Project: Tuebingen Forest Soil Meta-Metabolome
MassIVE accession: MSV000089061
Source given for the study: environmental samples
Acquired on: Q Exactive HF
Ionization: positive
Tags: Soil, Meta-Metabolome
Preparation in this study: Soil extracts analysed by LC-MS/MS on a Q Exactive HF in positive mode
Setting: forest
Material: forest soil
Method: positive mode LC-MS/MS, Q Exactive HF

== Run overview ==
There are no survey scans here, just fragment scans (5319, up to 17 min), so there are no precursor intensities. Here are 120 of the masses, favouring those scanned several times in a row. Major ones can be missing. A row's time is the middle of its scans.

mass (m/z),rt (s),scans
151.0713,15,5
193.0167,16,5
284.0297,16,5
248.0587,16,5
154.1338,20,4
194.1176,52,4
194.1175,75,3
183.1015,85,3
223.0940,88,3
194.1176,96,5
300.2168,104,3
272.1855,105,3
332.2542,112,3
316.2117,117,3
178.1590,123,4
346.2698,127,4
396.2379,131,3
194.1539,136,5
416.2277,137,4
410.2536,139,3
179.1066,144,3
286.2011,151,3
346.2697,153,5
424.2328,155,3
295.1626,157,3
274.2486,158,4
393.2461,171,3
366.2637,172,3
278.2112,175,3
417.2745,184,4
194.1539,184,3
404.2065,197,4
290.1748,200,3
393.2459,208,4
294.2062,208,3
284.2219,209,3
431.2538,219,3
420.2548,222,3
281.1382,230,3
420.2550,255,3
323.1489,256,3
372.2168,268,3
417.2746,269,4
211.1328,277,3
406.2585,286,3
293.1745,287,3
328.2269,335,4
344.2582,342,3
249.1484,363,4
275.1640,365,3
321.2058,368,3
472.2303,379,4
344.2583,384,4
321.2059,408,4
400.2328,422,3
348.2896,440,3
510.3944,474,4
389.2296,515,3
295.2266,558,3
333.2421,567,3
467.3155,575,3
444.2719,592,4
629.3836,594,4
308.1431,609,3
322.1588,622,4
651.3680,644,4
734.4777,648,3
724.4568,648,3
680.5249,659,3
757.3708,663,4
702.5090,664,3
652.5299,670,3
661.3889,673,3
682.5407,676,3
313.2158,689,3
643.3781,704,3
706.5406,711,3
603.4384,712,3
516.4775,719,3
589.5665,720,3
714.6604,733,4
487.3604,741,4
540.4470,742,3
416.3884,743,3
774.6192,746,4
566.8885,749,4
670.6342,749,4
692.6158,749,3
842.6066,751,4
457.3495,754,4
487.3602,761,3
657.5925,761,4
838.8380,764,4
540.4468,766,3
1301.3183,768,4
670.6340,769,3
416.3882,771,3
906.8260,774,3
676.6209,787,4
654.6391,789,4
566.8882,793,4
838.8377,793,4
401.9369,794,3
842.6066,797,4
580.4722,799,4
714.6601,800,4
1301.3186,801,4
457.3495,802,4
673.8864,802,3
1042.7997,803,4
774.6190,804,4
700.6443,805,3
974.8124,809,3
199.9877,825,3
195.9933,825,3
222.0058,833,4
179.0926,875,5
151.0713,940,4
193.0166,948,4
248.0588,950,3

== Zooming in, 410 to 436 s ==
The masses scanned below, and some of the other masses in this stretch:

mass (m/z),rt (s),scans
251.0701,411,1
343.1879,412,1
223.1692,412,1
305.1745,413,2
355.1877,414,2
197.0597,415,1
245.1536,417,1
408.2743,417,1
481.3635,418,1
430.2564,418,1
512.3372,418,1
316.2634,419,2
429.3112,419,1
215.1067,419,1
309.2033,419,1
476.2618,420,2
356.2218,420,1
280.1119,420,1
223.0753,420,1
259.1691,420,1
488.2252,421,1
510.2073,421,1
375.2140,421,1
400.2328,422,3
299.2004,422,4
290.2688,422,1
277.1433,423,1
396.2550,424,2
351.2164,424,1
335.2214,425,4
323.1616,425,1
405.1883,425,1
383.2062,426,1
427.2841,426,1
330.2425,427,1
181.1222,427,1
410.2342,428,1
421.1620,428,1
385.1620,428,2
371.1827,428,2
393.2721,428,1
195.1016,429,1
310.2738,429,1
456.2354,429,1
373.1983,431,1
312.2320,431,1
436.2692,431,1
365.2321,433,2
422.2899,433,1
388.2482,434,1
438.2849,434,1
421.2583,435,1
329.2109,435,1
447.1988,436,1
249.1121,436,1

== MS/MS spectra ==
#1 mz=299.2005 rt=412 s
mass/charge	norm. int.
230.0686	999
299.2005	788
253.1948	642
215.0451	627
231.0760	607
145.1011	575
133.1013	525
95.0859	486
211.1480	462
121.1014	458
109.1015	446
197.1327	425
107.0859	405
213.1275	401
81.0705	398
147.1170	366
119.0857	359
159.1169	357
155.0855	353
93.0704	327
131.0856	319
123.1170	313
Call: Ion formula C20H27O2+; adduct and structure open.
Peaks:
- 81.0705: C6H9+
- 93.0704: C7H9+
- 95.0859: C7H11+
- 107.0859: C8H11+ loss of C12H16O2
- 109.1015: C8H13+ loss of C12H14O2
- 119.0857: C9H11+ loss of C11H16O2
- 155.0855: C12H11+ loss of C8H16O2
- 197.1327: C15H17+ loss of C5H10O2
- 211.1480: C16H19+ loss of C4H8O2
- 213.1275: C15H17O+ loss of C5H10O
- 253.1948: C19H25+ loss of CH2O2
- 299.2005: C20H27O2+ (precursor)

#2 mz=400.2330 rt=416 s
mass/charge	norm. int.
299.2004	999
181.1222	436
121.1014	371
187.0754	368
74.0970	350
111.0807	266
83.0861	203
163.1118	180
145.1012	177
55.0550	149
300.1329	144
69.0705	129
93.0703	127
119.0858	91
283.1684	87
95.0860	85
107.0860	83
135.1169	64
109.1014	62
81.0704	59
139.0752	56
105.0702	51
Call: Best ion formula, uncertain: C20H34NO7+.
Peaks:
- 55.0550: C4H7+
- 69.0705: C5H9+
- 81.0704: C6H9+
- 83.0861: C6H11+
- 93.0703: C7H9+
- 95.0860: C7H11+
- 105.0702: C8H9+
- 107.0860: C8H11+
- 109.1014: C8H13+
- 111.0807: C7H11O+
- 119.0858: C9H11+
- 139.0752: C8H11O2+
- 163.1118: C11H15O+
- 181.1222: C11H17O2+
- 187.0754: C12H11O2+

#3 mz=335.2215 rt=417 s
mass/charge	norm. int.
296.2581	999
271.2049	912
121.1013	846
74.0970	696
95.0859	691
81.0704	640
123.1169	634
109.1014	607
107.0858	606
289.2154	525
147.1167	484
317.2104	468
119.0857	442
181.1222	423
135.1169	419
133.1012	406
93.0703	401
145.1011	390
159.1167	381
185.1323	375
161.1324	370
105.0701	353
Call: C20H31O4+; most likely C20H30O4 as [M+H]+. No structure assigned.
Peaks:
- 81.0704: C6H9+
- 93.0703: C7H9+
- 95.0859: C7H11+
- 105.0701: C8H9+
- 107.0858: C8H11+
- 109.1014: C8H13+
- 119.0857: C9H11+
- 161.1324: C12H17+ loss of C8H14O4
- 181.1222: C11H17O2+ loss of C9H14O2
- 185.1323: C14H17+ loss of C6H14O4
Possible structures for C20H30O4 [M+H]+ (probability):
- 0.13 C=CC1(C)CC(O)C2(CCC3C(C)(C(=O)O)CCCC3(C)C2=O)C1
- 0.06 CC1(C(=O)O)CCCC2(C)C3CCC4CC3(CCC12)CC4C(=O)O
- 0.05 CC(C)C1=CC23CCC4C(C)(C(=O)O)CCCC4(C)C2CC1OO3
- 0.04 CC1C(=O)C23CCC4C(C)(C(=O)O)CCCC4(C)C2(O)CCC1C3
- 0.03 Agathic acid, C=C1CCC2C(C)(C(=O)O)CCCC2(C)C1CCC(C)=CC(=O)O
- 0.69 not listed

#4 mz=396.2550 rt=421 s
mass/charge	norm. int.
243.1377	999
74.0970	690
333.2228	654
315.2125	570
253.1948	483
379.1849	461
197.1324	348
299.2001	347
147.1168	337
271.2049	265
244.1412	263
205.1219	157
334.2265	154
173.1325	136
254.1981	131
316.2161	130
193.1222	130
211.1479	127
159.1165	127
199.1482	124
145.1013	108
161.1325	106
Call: Low-mass fragments fit 161.1325 C12H17+, 74.0970 C4H12N+. Formula: undetermined. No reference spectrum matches.

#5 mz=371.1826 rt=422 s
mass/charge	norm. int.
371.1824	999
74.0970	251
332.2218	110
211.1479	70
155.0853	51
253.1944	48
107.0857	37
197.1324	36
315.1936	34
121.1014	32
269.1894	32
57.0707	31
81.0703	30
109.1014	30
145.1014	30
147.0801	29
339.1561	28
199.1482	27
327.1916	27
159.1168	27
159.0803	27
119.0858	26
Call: Best ion formula, uncertain: C20H28NaO5+.
Peaks:
- 57.0707: C4H9+
- 81.0703: C6H9+
- 107.0857: C8H11+
- 109.1014: C8H13+
- 119.0858: C9H11+
- 147.0801: C10H11O+
- 155.0853: C12H11+
- 159.0803: C11H11O+
- 197.1324: C15H17+ loss of C5H11NaO5
- 199.1482: C15H19+ loss of C5H9NaO5
- 211.1479: C16H19+ loss of C4H9NaO5
- 269.1894: C19H25O+ loss of CH3NaO4
- 315.1936: C18H28NaO3+ loss of C2O2
- 371.1824: C20H28NaO5+ (precursor)

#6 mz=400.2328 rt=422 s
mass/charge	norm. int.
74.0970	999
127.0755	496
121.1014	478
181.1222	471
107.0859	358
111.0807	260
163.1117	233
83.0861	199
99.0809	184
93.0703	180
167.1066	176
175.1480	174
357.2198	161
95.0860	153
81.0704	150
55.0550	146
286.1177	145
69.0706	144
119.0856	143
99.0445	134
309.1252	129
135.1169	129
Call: Best ion formula, uncertain: C20H34NO7+.
Peaks:
- 55.0550: C4H7+
- 69.0706: C5H9+
- 81.0704: C6H9+
- 83.0861: C6H11+
- 93.0703: C7H9+
- 95.0860: C7H11+
- 99.0445: C5H7O2+
- 99.0809: C6H11O+
- 107.0859: C8H11+
- 111.0807: C7H11O+
- 119.0856: C9H11+
- 127.0755: C7H11O2+
- 163.1117: C11H15O+
- 167.1066: C10H15O2+
- 175.1480: C13H19+
- 181.1222: C11H17O2+

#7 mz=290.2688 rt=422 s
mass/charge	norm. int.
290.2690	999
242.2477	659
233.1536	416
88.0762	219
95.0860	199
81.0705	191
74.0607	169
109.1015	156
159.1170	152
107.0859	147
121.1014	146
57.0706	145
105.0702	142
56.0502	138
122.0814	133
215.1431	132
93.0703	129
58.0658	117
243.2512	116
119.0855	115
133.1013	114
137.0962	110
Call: Best ion formula, uncertain: C16H36NO3+.
Peaks:
- 56.0502: C3H6N+
- 57.0706: C4H9+
- 58.0658: C3H8N+
- 74.0607: C3H8NO+
- 81.0705: C6H9+
- 88.0762: C4H10NO+
- 93.0703: C7H9+
- 95.0860: C7H11+
- 105.0702: C8H9+
- 107.0859: C8H11+
- 109.1015: C8H13+
- 119.0855: C9H11+
- 122.0814: C4H12NO3+ loss of C12H24
- 137.0962: C9H13O+
- 242.2477: C15H32NO+ loss of CH4O2
- 290.2690: C16H36NO3+ (precursor)
Possible structures for C16H32O3 [M+NH4]+ (probability):
- 0.25 16-hydroxypalmitic acid, O=C(O)CCCCCCCCCCCCCCCO
- 0.04 hydroxyhexadecanoate, CCCCCCCCCCCCCCC(O)C(=O)O
- 0.71 not listed

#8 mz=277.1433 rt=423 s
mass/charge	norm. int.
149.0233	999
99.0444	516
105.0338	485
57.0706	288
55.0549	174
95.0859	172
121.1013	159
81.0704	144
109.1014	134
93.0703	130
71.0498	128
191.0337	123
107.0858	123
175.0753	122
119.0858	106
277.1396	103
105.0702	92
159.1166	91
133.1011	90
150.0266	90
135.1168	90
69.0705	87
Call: C16H21O4+; most likely C16H20O4 as [M+H]+. No structure assigned. Likely class: Benzene and substituted derivatives.
Peaks:
- 55.0549: C4H7+
- 57.0706: C4H9+
- 69.0705: C5H9+
- 71.0498: C4H7O+
- 81.0704: C6H9+ loss of C10H12O4
- 93.0703: C7H9+ loss of C9H12O4
- 95.0859: C7H11+ loss of C9H10O4
- 99.0444: C5H7O2+ loss of C11H14O2
- 105.0338: C7H5O+ loss of C9H16O3
- 105.0702: C8H9+ loss of C8H12O4
- 107.0858: C8H11+ loss of C8H10O4
- 109.1014: C8H13+ loss of C8H8O4
- 119.0858: C9H11+ loss of C7H10O4
- 149.0233: C8H5O3+ loss of C8H16O
- 175.0753: C11H11O2+ loss of C5H10O2
- 191.0337: C10H7O4+ loss of C6H14

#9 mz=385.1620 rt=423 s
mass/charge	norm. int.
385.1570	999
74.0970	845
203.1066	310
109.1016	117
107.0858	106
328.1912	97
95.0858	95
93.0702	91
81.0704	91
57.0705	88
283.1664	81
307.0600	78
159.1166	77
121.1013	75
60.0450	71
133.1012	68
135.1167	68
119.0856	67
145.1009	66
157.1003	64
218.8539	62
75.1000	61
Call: Low-mass fragments fit 119.0856 C9H11+, 109.1016 C8H13+, 107.0858 C8H11+, 95.0858 C7H11+, 93.0702 C7H9+, 81.0704 C6H9+, 74.0970 C4H12N+. Formula: undetermined. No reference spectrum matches.

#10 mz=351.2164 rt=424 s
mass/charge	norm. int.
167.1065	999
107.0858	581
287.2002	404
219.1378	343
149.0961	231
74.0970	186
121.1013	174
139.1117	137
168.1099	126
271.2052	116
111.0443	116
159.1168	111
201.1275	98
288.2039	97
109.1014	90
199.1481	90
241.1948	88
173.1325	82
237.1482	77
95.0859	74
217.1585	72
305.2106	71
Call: C20H31O5+; most likely C20H30O5 as [M+H]+. No structure assigned.
Peaks:
- 95.0859: C7H11+
- 107.0858: C8H11+
- 109.1014: C8H13+
- 111.0443: C6H7O2+
- 139.1117: C9H15O+
- 167.1065: C10H15O2+ loss of C10H16O3
- 199.1481: C15H19+ loss of C5H12O5
- 201.1275: C14H17O+ loss of C6H14O4
- 217.1585: C15H21O+ loss of C5H10O4
- 219.1378: C14H19O2+ loss of C6H12O3
- 237.1482: C14H21O3+ loss of C6H10O2
- 241.1948: C18H25+ loss of C2H6O5
- 271.2052: C19H27O+ loss of CH4O4
- 287.2002: C19H27O2+ loss of CH2O2 + H2O

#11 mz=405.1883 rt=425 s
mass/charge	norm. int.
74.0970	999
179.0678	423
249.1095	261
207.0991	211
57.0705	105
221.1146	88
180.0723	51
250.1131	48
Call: Best ion formula, uncertain: C20H30NaO7+. This ion alone may not settle the call.
Peaks:
- 57.0705: C4H9+
- 179.0678: C8H12NaO3+
- 207.0991: C10H16NaO3+ loss of C10H14O4
- 221.1146: C11H18NaO3+ loss of C9H12O4
- 249.1095: C12H18NaO4+ loss of C8H12O3

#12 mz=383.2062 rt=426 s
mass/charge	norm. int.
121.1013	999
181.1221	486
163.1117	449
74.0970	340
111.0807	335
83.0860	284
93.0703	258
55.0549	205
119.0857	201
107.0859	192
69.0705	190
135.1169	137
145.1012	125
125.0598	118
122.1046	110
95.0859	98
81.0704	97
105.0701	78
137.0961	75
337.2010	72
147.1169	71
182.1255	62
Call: C20H31O7+; most likely C20H30O7 as [M+H]+. No structure assigned.
Peaks:
- 55.0549: C4H7+
- 69.0705: C5H9+
- 81.0704: C6H9+
- 83.0860: C6H11+
- 93.0703: C7H9+
- 95.0859: C7H11+
- 105.0701: C8H9+
- 107.0859: C8H11+
- 111.0807: C7H11O+
- 119.0857: C9H11+
- 125.0598: C7H9O2+
- 137.0961: C9H13O+
- 163.1117: C11H15O+
- 181.1221: C11H17O2+
- 337.2010: C19H29O5+ loss of CH2O2

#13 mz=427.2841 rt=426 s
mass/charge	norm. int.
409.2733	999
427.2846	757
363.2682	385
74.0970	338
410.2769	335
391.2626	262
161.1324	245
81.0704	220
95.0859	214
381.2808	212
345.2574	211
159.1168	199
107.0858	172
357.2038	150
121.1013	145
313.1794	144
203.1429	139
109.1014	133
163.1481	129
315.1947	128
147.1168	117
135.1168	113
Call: Ion formula C27H39O4+; adduct and structure open.
Peaks:
- 81.0704: C6H9+
- 95.0859: C7H11+
- 107.0858: C8H11+
- 109.1014: C8H13+
- 161.1324: C12H17+
- 163.1481: C12H19+
- 203.1429: C14H19O+
- 313.1794: C20H25O3+ loss of C7H14O
- 345.2574: C26H33+
- 363.2682: C26H35O+ loss of CH2O2 + H2O
- 409.2733: C27H37O3+ loss of H2O
- 427.2846: C27H39O4+ (precursor)

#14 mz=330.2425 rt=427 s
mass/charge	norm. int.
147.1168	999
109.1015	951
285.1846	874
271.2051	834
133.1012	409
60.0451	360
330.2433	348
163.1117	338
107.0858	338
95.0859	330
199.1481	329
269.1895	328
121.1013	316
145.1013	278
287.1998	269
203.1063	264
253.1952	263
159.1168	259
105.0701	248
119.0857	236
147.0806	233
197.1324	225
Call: Ion formula C21H32NO2+; adduct and structure open.
Peaks:
- 60.0451: C2H6NO+
- 95.0859: C7H11+
- 105.0701: C8H9+
- 107.0858: C8H11+
- 109.1015: C8H13+
- 119.0857: C9H11+
- 147.0806: C10H11O+ loss of C11H21NO
- 163.1117: C11H15O+ loss of C10H17NO
- 197.1324: C15H17+ loss of C6H15NO2
- 199.1481: C15H19+ loss of C6H13NO2
- 203.1063: C13H15O2+ loss of C8H17N
- 253.1952: C19H25+ loss of C2H7NO2
- 269.1895: C19H25O+ loss of C2H7NO
- 271.2051: C19H27O+ loss of C2H5NO
- 285.1846: C19H25O2+ loss of C2H7N
- 330.2433: C21H32NO2+ (precursor)

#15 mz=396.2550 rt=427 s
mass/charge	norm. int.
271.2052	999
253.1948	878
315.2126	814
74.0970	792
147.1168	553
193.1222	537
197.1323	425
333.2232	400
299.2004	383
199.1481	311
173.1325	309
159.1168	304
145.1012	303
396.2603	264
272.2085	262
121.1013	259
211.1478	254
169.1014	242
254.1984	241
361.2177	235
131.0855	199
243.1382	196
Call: Neutral losses: H2O + NH3 to 361.2177. Low-mass fragments fit 169.1014 C13H13+, 74.0970 C4H12N+. Formula: undetermined. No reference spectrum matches.

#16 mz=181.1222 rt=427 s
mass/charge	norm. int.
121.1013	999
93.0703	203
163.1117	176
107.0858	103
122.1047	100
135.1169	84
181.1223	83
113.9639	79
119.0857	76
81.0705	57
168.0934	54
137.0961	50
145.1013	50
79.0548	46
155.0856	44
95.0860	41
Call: Ion formula C11H17O2+; adduct and structure open.
Peaks:
- 79.0548: C6H7+ loss of C5H10O2
- 81.0705: C6H9+ loss of C5H8O2
- 93.0703: C7H9+ loss of C4H8O2
- 95.0860: C7H11+ loss of C4H6O2
- 107.0858: C8H11+ loss of C3H6O2
- 119.0857: C9H11+ loss of C2H6O2
- 137.0961: C9H13O+ loss of C2H4O
- 163.1117: C11H15O+ loss of H2O
- 181.1223: C11H17O2+ (precursor)

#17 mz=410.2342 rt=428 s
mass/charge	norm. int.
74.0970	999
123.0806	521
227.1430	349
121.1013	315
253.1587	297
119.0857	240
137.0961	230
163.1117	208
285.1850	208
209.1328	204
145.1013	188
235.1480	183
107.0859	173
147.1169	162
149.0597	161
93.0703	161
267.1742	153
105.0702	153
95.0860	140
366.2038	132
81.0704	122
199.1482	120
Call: Low-mass fragments fit 163.1117 C11H15O+, 137.0961 C9H13O+, 123.0806 C8H11O+, 119.0857 C9H11+, 107.0859 C8H11+, 105.0702 C8H9+, 95.0860 C7H11+, 93.0703 C7H9+, 81.0704 C6H9+. Formula: undetermined. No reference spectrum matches.

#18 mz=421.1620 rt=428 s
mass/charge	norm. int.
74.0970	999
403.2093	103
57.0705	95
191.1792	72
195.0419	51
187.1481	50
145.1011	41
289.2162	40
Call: Elutes with scan 12, and together they fit one molecule, C20H30O7, as [M+H]+ there and [M+K]+ here. So this ion is probably C20H30KO7+.

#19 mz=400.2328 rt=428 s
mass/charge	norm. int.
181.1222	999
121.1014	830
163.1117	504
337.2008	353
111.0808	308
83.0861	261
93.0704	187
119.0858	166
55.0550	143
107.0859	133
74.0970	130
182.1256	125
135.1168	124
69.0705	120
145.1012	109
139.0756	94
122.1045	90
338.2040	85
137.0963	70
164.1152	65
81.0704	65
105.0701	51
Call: Elutes with scan 12, and together they fit one molecule, C20H30O7, as [M+H]+ there and [M+NH4]+ here. The ion is then C20H34NO7+.
Peaks:
- 55.0550: C4H7+
- 69.0705: C5H9+
- 81.0704: C6H9+
- 83.0861: C6H11+
- 93.0704: C7H9+
- 105.0701: C8H9+
- 107.0859: C8H11+
- 111.0808: C7H11O+
- 119.0858: C9H11+
- 137.0963: C9H13O+
- 139.0756: C8H11O2+
- 163.1117: C11H15O+
- 181.1222: C11H17O2+
- 337.2008: C19H29O5+ loss of CH5NO2

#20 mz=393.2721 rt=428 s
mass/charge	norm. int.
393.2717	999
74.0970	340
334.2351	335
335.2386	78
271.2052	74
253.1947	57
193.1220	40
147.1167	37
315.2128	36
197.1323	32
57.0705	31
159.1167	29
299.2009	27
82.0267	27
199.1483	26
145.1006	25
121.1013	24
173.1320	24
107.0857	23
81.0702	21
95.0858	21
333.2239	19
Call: Low-mass fragments fit 107.0857 C8H11+, 95.0858 C7H11+, 81.0702 C6H9+, 74.0970 C4H12N+. Formula: undetermined. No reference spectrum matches.

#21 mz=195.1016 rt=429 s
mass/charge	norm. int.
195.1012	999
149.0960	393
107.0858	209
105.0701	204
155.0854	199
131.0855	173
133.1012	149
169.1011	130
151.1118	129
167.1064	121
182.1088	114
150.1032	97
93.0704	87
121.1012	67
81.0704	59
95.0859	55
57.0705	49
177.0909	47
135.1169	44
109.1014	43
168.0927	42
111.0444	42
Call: Ion formula C11H15O3+; adduct and structure open.
Peaks:
- 57.0705: C4H9+ loss of C7H6O3
- 81.0704: C6H9+ loss of C5H6O3
- 93.0704: C7H9+ loss of C4H6O3
- 95.0859: C7H11+ loss of C4H4O3
- 105.0701: C8H9+ loss of C3H6O3
- 107.0858: C8H11+ loss of C3H4O3
- 109.1014: C8H13+ loss of C3H2O3
- 111.0444: C6H7O2+ loss of C5H8O
- 150.1032: C10H14O+•
- 151.1118: C10H15O+ loss of CO2
- 167.1064: C10H15O2+ loss of CO
- 177.0909: C11H13O2+ loss of H2O
- 195.1012: C11H15O3+ (precursor)

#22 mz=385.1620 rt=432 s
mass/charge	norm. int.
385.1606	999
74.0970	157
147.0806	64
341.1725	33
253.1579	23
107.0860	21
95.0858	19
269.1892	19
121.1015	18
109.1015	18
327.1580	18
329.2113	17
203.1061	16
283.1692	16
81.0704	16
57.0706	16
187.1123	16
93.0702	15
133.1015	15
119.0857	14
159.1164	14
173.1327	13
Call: C20H26NaO6+; most likely C20H26O6 as [M+Na]+. No structure assigned.
Peaks:
- 57.0706: C4H9+
- 81.0704: C6H9+
- 93.0702: C7H9+
- 95.0858: C7H11+
- 107.0860: C8H11+
- 109.1015: C8H13+
- 119.0857: C9H11+
- 147.0806: C10H11O+
- 187.1123: C13H15O+ loss of C7H11NaO5
- 203.1061: C13H15O2+ loss of C7H11NaO4
- 283.1692: C19H23O2+ loss of CH3NaO4
- 327.1580: C18H24NaO4+ loss of C2H2O2
- 341.1725: C19H26NaO4+ loss of CO2
- 385.1606: C20H26NaO6+ (precursor)

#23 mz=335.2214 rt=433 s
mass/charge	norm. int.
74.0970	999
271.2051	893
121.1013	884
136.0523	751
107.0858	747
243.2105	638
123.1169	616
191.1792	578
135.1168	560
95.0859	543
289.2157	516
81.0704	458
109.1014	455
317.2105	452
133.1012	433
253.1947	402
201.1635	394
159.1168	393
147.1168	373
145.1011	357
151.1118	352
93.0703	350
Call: C20H31O4+; most likely C20H30O4 as [M+H]+. No structure assigned.
Peaks:
- 81.0704: C6H9+
- 93.0703: C7H9+
- 95.0859: C7H11+
- 107.0858: C8H11+
- 109.1014: C8H13+
- 136.0523: C8H8O2+•
- 151.1118: C10H15O+ loss of C10H16O3
- 191.1792: C14H23+ loss of C6H8O4
- 201.1635: C15H21+ loss of C5H10O4
- 243.2105: C18H27+ loss of C2H4O4
- 253.1947: C19H25+
- 271.2051: C19H27O+ loss of CH2O2 + H2O
- 289.2157: C19H29O2+ loss of CH2O2
Possible structures for C20H30O4 [M+H]+ (probability):
- 0.13 C=CC1(C)CC(O)C2(CCC3C(C)(C(=O)O)CCCC3(C)C2=O)C1
- 0.06 CC1(C(=O)O)CCCC2(C)C3CCC4CC3(CCC12)CC4C(=O)O
- 0.05 CC(C)C1=CC23CCC4C(C)(C(=O)O)CCCC4(C)C2CC1OO3
- 0.04 CC1C(=O)C23CCC4C(C)(C(=O)O)CCCC4(C)C2(O)CCC1C3
- 0.03 Agathic acid, C=C1CCC2C(C)(C(=O)O)CCCC2(C)C1CCC(C)=CC(=O)O
- 0.69 not listed

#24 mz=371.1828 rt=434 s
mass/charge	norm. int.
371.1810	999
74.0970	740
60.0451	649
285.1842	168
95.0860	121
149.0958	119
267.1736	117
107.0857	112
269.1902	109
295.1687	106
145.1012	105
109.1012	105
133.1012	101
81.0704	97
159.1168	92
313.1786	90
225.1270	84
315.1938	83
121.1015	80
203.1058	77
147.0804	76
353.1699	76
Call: Low-mass fragments fit 147.0804 C10H11O+, 109.1012 C8H13+, 107.0857 C8H11+, 95.0860 C7H11+, 81.0704 C6H9+, 74.0970 C4H12N+. Formula: undetermined. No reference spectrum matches.

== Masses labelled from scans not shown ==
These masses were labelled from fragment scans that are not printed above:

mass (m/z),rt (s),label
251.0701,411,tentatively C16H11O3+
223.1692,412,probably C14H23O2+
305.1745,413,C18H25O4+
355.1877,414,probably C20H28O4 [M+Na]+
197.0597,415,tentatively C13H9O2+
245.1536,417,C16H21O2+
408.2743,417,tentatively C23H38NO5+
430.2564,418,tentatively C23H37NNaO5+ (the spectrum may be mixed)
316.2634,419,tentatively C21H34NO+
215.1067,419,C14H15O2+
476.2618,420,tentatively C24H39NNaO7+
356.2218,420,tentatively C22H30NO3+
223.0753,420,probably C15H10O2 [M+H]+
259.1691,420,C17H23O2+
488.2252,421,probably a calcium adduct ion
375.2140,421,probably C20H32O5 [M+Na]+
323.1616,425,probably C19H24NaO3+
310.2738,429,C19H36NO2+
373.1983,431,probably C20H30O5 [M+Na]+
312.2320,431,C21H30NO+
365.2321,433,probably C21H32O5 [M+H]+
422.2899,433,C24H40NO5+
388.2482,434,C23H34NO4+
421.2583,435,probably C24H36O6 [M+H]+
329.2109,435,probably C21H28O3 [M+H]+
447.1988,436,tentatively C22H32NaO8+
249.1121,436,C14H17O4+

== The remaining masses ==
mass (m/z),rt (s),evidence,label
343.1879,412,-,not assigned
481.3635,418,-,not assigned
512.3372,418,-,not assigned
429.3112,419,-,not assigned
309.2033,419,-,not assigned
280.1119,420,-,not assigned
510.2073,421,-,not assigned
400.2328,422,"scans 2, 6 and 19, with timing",probably [M+NH4]+ of the molecule that gives 383.2062 (C20H30O7)
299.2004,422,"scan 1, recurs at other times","C20H27O2+ (perhaps background, or a peak's tail)"
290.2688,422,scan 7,tentatively C16H36NO3+
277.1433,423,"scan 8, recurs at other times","probably C16H20O4 [M+H]+ (perhaps background, or a peak's tail)"
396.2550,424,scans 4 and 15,not assigned
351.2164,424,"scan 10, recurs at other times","probably C20H30O5 [M+H]+ (perhaps background, or a peak's tail)"
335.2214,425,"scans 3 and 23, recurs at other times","probably C20H30O4 [M+H]+ (perhaps background, or a peak's tail)"
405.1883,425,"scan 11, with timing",probably [M+Na]+ of the molecule that gives 383.2062 (C20H30O7)
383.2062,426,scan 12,probably C20H30O7 [M+H]+
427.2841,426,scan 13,C27H39O4+
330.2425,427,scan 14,C21H32NO2+
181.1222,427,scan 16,C11H17O2+
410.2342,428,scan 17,not assigned
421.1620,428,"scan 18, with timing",probably [M+K]+ of the molecule that gives 383.2062 (C20H30O7)
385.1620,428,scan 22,probably C20H26O6 [M+Na]+
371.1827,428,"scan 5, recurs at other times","tentatively C20H28NaO5+ (perhaps background, or a peak's tail)"
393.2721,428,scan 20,not assigned
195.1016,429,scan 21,C11H15O3+
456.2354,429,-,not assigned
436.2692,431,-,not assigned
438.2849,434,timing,probably [M+NH4]+ of the molecule that gives 421.2583 (C24H36O6)

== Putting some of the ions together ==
- At 426 s, 4 masses probably come from one molecule, C20H30O7: 383.2062 [M+H]+, 405.1883 [M+Na]+, 400.2328 [M+NH4]+ and 421.1620 [M+K]+.
- At 435 s, 2 masses probably come from one molecule, C24H36O6: 421.2583 [M+H]+ and 438.2849 [M+NH4]+.